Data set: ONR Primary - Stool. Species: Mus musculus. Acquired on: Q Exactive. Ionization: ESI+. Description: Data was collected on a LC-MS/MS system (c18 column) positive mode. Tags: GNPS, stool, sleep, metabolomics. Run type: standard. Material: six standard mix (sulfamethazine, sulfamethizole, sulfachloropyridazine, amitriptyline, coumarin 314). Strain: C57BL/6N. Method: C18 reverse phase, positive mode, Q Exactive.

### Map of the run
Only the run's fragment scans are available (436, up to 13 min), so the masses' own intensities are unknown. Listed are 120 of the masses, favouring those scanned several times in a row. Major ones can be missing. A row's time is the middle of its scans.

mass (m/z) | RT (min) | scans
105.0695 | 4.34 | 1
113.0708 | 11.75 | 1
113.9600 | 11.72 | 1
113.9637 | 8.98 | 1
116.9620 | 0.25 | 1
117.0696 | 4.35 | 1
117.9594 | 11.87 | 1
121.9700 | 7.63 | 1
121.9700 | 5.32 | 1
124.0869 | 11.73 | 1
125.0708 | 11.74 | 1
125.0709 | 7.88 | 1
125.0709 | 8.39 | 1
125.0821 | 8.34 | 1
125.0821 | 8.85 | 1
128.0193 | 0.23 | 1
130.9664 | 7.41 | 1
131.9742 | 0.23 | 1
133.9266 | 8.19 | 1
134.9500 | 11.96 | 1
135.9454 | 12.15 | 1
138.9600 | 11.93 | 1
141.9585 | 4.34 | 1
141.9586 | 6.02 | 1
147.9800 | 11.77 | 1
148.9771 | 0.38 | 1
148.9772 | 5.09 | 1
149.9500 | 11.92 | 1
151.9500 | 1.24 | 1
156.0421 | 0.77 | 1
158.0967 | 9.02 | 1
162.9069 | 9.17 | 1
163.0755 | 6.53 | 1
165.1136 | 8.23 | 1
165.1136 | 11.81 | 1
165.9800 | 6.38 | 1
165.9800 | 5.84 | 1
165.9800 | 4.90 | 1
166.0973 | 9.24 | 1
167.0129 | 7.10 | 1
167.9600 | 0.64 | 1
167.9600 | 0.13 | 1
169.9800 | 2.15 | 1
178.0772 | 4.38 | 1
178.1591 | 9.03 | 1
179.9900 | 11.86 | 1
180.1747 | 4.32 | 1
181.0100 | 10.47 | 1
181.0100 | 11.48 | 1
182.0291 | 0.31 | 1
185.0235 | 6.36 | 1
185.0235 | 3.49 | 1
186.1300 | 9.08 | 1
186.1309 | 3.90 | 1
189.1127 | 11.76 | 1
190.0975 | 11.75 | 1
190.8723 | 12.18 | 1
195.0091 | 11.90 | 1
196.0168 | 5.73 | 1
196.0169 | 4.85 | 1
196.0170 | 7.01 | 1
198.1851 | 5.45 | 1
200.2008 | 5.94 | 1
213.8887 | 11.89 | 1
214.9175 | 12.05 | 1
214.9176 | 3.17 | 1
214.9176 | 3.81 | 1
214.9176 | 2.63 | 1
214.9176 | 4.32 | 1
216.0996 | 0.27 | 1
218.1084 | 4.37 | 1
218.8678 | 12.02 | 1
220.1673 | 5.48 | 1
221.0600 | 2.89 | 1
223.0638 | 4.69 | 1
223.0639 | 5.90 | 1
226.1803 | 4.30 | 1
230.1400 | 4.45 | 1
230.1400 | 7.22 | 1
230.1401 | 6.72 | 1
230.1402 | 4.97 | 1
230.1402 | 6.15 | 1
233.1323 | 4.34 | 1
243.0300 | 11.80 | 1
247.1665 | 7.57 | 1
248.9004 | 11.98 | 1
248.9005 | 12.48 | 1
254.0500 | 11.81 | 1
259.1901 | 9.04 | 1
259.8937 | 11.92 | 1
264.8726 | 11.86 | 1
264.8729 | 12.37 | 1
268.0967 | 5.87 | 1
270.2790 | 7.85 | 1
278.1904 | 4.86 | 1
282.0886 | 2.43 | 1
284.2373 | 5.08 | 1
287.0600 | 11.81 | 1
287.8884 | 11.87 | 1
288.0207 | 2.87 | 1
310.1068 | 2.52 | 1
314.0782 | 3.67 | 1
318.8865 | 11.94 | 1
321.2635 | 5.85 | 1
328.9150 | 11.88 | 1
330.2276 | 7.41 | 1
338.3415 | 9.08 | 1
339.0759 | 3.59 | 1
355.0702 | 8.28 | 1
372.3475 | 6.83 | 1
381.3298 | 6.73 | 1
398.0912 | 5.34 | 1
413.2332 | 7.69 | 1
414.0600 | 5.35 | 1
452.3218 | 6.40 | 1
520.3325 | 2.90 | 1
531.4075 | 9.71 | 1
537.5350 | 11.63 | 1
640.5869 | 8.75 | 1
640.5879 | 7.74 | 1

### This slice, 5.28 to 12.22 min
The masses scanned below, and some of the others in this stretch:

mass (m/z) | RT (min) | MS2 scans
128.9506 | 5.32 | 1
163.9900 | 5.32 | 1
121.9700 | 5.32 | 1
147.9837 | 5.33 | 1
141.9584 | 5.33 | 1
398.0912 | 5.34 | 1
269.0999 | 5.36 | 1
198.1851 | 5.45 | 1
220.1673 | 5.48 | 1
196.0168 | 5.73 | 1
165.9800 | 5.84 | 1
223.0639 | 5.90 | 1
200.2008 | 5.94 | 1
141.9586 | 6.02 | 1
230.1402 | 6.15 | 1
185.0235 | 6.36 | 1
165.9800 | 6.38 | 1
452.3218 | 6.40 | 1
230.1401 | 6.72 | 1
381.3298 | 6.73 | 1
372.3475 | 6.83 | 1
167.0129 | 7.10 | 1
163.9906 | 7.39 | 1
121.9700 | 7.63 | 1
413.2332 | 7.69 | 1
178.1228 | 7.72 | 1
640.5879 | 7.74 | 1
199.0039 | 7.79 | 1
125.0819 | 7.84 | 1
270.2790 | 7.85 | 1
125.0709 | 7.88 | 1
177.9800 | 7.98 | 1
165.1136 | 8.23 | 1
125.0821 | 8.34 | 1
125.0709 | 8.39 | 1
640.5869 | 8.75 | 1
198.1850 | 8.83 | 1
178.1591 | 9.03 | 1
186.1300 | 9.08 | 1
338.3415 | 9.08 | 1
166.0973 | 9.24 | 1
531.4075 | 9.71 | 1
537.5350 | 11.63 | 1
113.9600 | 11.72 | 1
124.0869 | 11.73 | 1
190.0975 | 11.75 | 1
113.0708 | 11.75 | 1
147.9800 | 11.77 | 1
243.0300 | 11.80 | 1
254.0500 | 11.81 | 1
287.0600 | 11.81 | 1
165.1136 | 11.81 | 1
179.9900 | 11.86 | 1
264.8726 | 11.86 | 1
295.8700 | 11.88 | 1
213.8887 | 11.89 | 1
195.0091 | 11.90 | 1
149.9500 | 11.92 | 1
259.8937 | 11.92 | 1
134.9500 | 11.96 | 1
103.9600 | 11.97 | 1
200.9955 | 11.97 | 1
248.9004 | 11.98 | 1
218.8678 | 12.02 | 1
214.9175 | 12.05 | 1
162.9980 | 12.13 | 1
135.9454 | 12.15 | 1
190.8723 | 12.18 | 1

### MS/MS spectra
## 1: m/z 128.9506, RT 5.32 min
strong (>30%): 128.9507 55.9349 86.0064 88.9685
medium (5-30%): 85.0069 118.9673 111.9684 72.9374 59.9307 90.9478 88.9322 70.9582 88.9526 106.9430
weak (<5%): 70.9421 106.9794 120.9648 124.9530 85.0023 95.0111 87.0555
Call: Reads as inorganic or metal-containing ion.

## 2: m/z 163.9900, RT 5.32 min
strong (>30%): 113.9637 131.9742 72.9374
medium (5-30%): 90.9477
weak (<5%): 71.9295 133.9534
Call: Reads as inorganic or metal-containing ion.

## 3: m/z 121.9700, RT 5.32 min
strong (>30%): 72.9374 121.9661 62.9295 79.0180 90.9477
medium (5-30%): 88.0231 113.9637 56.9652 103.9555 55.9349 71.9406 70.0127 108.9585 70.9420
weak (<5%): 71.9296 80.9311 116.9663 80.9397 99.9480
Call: Reads as inorganic or metal-containing ion.

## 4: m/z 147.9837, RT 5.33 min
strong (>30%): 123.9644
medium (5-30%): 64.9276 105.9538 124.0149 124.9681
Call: Reads as inorganic or metal-containing ion.

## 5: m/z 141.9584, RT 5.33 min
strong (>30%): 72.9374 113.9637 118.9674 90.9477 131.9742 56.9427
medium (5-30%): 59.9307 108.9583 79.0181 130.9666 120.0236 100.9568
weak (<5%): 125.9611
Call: Reads as inorganic or metal-containing ion.

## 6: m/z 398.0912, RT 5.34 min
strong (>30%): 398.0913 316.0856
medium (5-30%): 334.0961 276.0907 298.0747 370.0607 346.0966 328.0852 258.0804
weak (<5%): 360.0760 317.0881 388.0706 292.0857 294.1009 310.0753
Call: Mass differences fit C2H4 to 370.0607. Ranked ion formulas (unconfirmed): C17H20NO8S+ 0.33.

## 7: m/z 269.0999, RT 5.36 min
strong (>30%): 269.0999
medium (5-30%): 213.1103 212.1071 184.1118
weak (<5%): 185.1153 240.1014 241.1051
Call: Best ion formula, uncertain: C16H14NO3+. The selected precursor is its M+1 isotope peak.

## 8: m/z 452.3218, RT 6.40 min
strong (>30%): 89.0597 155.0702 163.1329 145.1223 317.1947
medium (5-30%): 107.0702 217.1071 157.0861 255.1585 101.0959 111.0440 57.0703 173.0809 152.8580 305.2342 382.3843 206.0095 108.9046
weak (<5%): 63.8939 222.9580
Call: [M+NH4]+ of C22H42O8; best candidate, uncertain: Bis[2-(2-butoxyethoxy)ethyl] hexandioate, CCCCOCCOCCOC(=O)CCCCC(=O)OCCOCCOCCCC.
Structure candidates for C22H42O8 [M+NH4]+, most likely first:
Bis[2-(2-butoxyethoxy)ethyl] hexandioate, CCCCOCCOCCOC(=O)CCCCC(=O)OCCOCCOCCCC: 70%
bis[2-(2-butoxyethoxy)ethyl] 2-propylpropanedioate, CCCCOCCOCCOC(=O)C(CCC)C(=O)OCCOCCOCCCC: 3%
none of these: 27%
Peaks:
57.0703 C4H9+
89.0597 C4H9O2+
101.0959 C6H13O+
107.0702 C4H11O3+
111.0440 C6H7O2+
145.1223 C8H17O2+
155.0702 C8H11O3+
157.0861 C8H13O3+
163.1329 C8H19O3+
173.0809 C8H13O4+
217.1071 C10H17O5+

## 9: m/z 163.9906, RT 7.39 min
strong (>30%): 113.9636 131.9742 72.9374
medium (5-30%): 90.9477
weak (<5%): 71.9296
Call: Reads as inorganic or metal-containing ion.

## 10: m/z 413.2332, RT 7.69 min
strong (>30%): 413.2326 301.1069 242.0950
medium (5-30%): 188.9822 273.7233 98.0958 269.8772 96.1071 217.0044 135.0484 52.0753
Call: Likely formula C20H38O5S ([M+Na]+, ion C20H38NaO5S+).
Structure candidates for C20H38O5S [M+Na]+, most likely first:
CCCCC(CC)COC(=O)CS(=O)CC(=O)OCC(CC)CCCC (in silico): 11%
none of these: 89%
Peaks:
135.0484 C5H11O2S+
188.9822 C4H6NaO5S+
301.1069 C12H22NaO5S+
413.2326 C20H38NaO5S+ precursor

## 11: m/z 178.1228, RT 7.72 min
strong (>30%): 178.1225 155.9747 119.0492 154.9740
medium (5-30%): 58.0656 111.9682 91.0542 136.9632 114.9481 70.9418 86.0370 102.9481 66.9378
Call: Likely formula C11H15NO ([M+H]+, ion C11H16NO+).

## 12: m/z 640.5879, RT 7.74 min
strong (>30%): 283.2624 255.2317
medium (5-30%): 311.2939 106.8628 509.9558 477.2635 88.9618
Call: Best ion formula, uncertain: C39H78NO5+.
Peaks:
255.2317 C16H31O2+
283.2624 C18H35O2+
311.2939 C20H39O2+

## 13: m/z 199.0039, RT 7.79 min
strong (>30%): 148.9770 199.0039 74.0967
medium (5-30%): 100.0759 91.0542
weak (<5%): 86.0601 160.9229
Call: Reads as inorganic or metal-containing ion.

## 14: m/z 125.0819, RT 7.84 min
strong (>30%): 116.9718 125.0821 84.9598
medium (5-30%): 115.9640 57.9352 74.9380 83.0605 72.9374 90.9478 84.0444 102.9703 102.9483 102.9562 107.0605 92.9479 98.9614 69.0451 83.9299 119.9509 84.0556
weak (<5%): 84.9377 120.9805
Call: Best ion formula, uncertain: C5H9N4+.

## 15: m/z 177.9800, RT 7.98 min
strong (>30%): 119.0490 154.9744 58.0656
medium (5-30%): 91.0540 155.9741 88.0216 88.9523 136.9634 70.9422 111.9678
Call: Reads as inorganic or metal-containing ion.

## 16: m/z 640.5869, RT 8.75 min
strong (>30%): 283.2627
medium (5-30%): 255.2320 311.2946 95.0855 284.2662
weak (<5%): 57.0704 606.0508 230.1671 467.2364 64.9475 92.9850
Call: Best ion formula, uncertain: C39H78NO5+.
Peaks:
95.0855 C7H11+
255.2320 C16H31O2+
283.2627 C18H35O2+
311.2946 C20H39O2+

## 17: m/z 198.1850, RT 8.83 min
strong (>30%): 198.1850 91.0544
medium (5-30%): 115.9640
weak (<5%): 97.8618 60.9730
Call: Best ion formula, uncertain: C12H24NO+.
Peaks:
91.0544 C7H7+
198.1850 C12H24NO+ precursor

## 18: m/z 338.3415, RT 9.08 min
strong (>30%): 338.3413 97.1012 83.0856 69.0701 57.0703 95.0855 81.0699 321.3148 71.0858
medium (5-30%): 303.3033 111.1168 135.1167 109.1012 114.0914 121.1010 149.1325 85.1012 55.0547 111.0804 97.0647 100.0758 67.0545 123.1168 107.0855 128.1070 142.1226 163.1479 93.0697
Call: Likely formula C22H43NO ([M+H]+, ion C22H44NO+).
Peaks:
55.0547 C4H7+
57.0703 C4H9+
67.0545 C5H7+
69.0701 C5H9+
71.0858 C5H11+
81.0699 C6H9+
83.0856 C6H11+
85.1012 C6H13+
93.0697 C7H9+
95.0855 C7H11+
97.0647 C6H9O+
97.1012 C7H13+
100.0758 C5H10NO+
107.0855 C8H11+
109.1012 C8H13+
111.0804 C7H11O+
111.1168 C8H15+
114.0914 C6H12NO+
121.1010 C9H13+
123.1168 C9H15+
128.1070 C7H14NO+
135.1167 C10H15+
142.1226 C8H16NO+
149.1325 C11H17+
163.1479 C12H19+
303.3033 C22H39+ loss of H2O + NH3
321.3148 C22H41O+ loss of NH3
338.3413 C22H44NO+ precursor

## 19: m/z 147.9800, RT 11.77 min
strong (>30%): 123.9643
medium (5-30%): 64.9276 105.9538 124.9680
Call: Reads as inorganic or metal-containing ion.

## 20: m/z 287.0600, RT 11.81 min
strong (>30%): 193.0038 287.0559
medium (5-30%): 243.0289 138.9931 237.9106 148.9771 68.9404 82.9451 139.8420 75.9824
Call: Likely iron adduct ion: FeC14H17NO2+.

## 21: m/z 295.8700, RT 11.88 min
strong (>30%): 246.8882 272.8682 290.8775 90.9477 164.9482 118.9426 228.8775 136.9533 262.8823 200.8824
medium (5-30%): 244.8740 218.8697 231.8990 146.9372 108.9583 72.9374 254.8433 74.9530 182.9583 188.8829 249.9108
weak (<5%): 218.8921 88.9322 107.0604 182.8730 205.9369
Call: Reads as inorganic or metal-containing ion.

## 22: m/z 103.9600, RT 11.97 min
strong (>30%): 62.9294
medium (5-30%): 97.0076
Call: Reads as inorganic or metal-containing ion.

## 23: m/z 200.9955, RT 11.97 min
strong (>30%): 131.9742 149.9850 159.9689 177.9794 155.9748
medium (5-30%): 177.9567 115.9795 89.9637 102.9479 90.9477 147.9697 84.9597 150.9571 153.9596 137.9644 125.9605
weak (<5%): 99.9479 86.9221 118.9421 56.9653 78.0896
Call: Reads as inorganic or metal-containing ion.

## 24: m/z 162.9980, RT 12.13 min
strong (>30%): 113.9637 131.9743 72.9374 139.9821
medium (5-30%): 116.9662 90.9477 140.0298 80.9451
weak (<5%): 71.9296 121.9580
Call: Reads as inorganic or metal-containing ion.

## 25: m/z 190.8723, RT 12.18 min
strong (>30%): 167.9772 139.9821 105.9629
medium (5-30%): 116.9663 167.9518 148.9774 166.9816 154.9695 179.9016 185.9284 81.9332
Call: Reads as inorganic or metal-containing ion.

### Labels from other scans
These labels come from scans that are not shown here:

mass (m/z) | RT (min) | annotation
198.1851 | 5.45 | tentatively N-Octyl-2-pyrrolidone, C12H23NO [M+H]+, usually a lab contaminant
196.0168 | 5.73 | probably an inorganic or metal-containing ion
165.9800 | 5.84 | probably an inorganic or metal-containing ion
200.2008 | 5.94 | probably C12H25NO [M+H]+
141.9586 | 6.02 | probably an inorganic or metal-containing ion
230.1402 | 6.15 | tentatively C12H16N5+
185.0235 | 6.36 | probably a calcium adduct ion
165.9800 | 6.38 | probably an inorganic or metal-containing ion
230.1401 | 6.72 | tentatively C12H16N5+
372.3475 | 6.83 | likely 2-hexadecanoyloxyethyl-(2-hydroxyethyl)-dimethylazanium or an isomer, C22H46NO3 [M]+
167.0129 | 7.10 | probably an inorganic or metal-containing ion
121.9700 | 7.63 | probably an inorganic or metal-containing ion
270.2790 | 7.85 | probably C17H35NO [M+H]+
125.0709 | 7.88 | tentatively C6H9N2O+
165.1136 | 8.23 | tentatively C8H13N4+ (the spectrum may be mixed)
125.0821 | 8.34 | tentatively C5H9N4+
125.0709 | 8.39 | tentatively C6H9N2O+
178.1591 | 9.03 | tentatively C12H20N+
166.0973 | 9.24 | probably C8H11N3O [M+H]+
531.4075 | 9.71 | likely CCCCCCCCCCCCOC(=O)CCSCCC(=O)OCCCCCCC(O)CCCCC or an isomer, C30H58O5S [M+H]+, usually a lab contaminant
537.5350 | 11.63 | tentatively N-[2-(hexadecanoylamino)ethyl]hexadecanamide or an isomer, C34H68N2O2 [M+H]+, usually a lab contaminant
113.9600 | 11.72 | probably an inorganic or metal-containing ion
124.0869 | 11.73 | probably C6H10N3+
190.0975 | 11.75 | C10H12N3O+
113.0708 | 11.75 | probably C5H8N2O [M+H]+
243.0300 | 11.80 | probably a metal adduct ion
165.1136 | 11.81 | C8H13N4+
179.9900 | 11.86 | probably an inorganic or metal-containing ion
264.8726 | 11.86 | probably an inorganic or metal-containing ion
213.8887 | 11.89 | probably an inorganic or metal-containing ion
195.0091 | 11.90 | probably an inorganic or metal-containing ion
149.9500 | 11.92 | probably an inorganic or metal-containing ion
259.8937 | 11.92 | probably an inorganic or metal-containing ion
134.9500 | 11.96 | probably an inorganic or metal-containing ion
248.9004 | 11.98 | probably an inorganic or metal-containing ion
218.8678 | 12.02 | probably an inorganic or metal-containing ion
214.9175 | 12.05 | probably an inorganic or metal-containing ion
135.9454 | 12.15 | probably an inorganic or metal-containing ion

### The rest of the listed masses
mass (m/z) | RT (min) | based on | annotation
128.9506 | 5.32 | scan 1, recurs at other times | probably an inorganic or metal-containing ion (perhaps background, or a peak's tail)
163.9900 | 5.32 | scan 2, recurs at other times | probably an inorganic or metal-containing ion (perhaps background, or a peak's tail)
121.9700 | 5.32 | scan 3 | probably an inorganic or metal-containing ion
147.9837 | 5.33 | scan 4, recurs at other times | probably an inorganic or metal-containing ion (perhaps background, or a peak's tail)
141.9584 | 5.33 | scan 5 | probably an inorganic or metal-containing ion
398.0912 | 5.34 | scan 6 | unassigned
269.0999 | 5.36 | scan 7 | perhaps an isotope peak of C16H14NO3+
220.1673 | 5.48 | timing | probably [M+Na]+ of the molecule that gives 198.1851 (tentatively N-Octyl-2-pyrrolidone), usually a lab contaminant
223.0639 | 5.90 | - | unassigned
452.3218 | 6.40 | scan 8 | tentatively Bis[2-(2-butoxyethoxy)ethyl] hexandioate, C22H42O8 [M+NH4]+, usually a lab contaminant
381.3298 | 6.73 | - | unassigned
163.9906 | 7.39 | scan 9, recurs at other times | probably an inorganic or metal-containing ion (perhaps background, or a peak's tail)
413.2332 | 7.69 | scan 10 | probably C20H38O5S [M+Na]+
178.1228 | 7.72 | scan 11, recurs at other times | probably C11H15NO [M+H]+ (perhaps background, or a peak's tail)
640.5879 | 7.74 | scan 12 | tentatively C39H78NO5+
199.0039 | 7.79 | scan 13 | probably an inorganic or metal-containing ion
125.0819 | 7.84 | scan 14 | tentatively C5H9N4+
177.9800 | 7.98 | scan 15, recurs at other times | probably an inorganic or metal-containing ion (perhaps background, or a peak's tail)
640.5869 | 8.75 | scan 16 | tentatively C39H78NO5+
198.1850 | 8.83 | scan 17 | tentatively C12H24NO+
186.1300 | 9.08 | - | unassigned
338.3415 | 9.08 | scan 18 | probably C22H43NO [M+H]+
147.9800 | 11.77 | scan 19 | probably an inorganic or metal-containing ion
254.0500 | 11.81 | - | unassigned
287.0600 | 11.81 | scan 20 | probably an iron adduct ion
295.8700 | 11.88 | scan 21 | probably an inorganic or metal-containing ion
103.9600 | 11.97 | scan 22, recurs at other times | probably an inorganic or metal-containing ion (perhaps background, or a peak's tail)
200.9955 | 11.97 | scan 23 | probably an inorganic or metal-containing ion
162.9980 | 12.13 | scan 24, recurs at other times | probably an inorganic or metal-containing ion (perhaps background, or a peak's tail)
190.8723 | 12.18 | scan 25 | probably an inorganic or metal-containing ion

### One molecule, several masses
- At 5.45 min, 2 masses probably come from one molecule, tentatively N-Octyl-2-pyrrolidone (C12H23NO), usually a lab contaminant: 198.1851 [M+H]+ and 220.1673 [M+Na]+.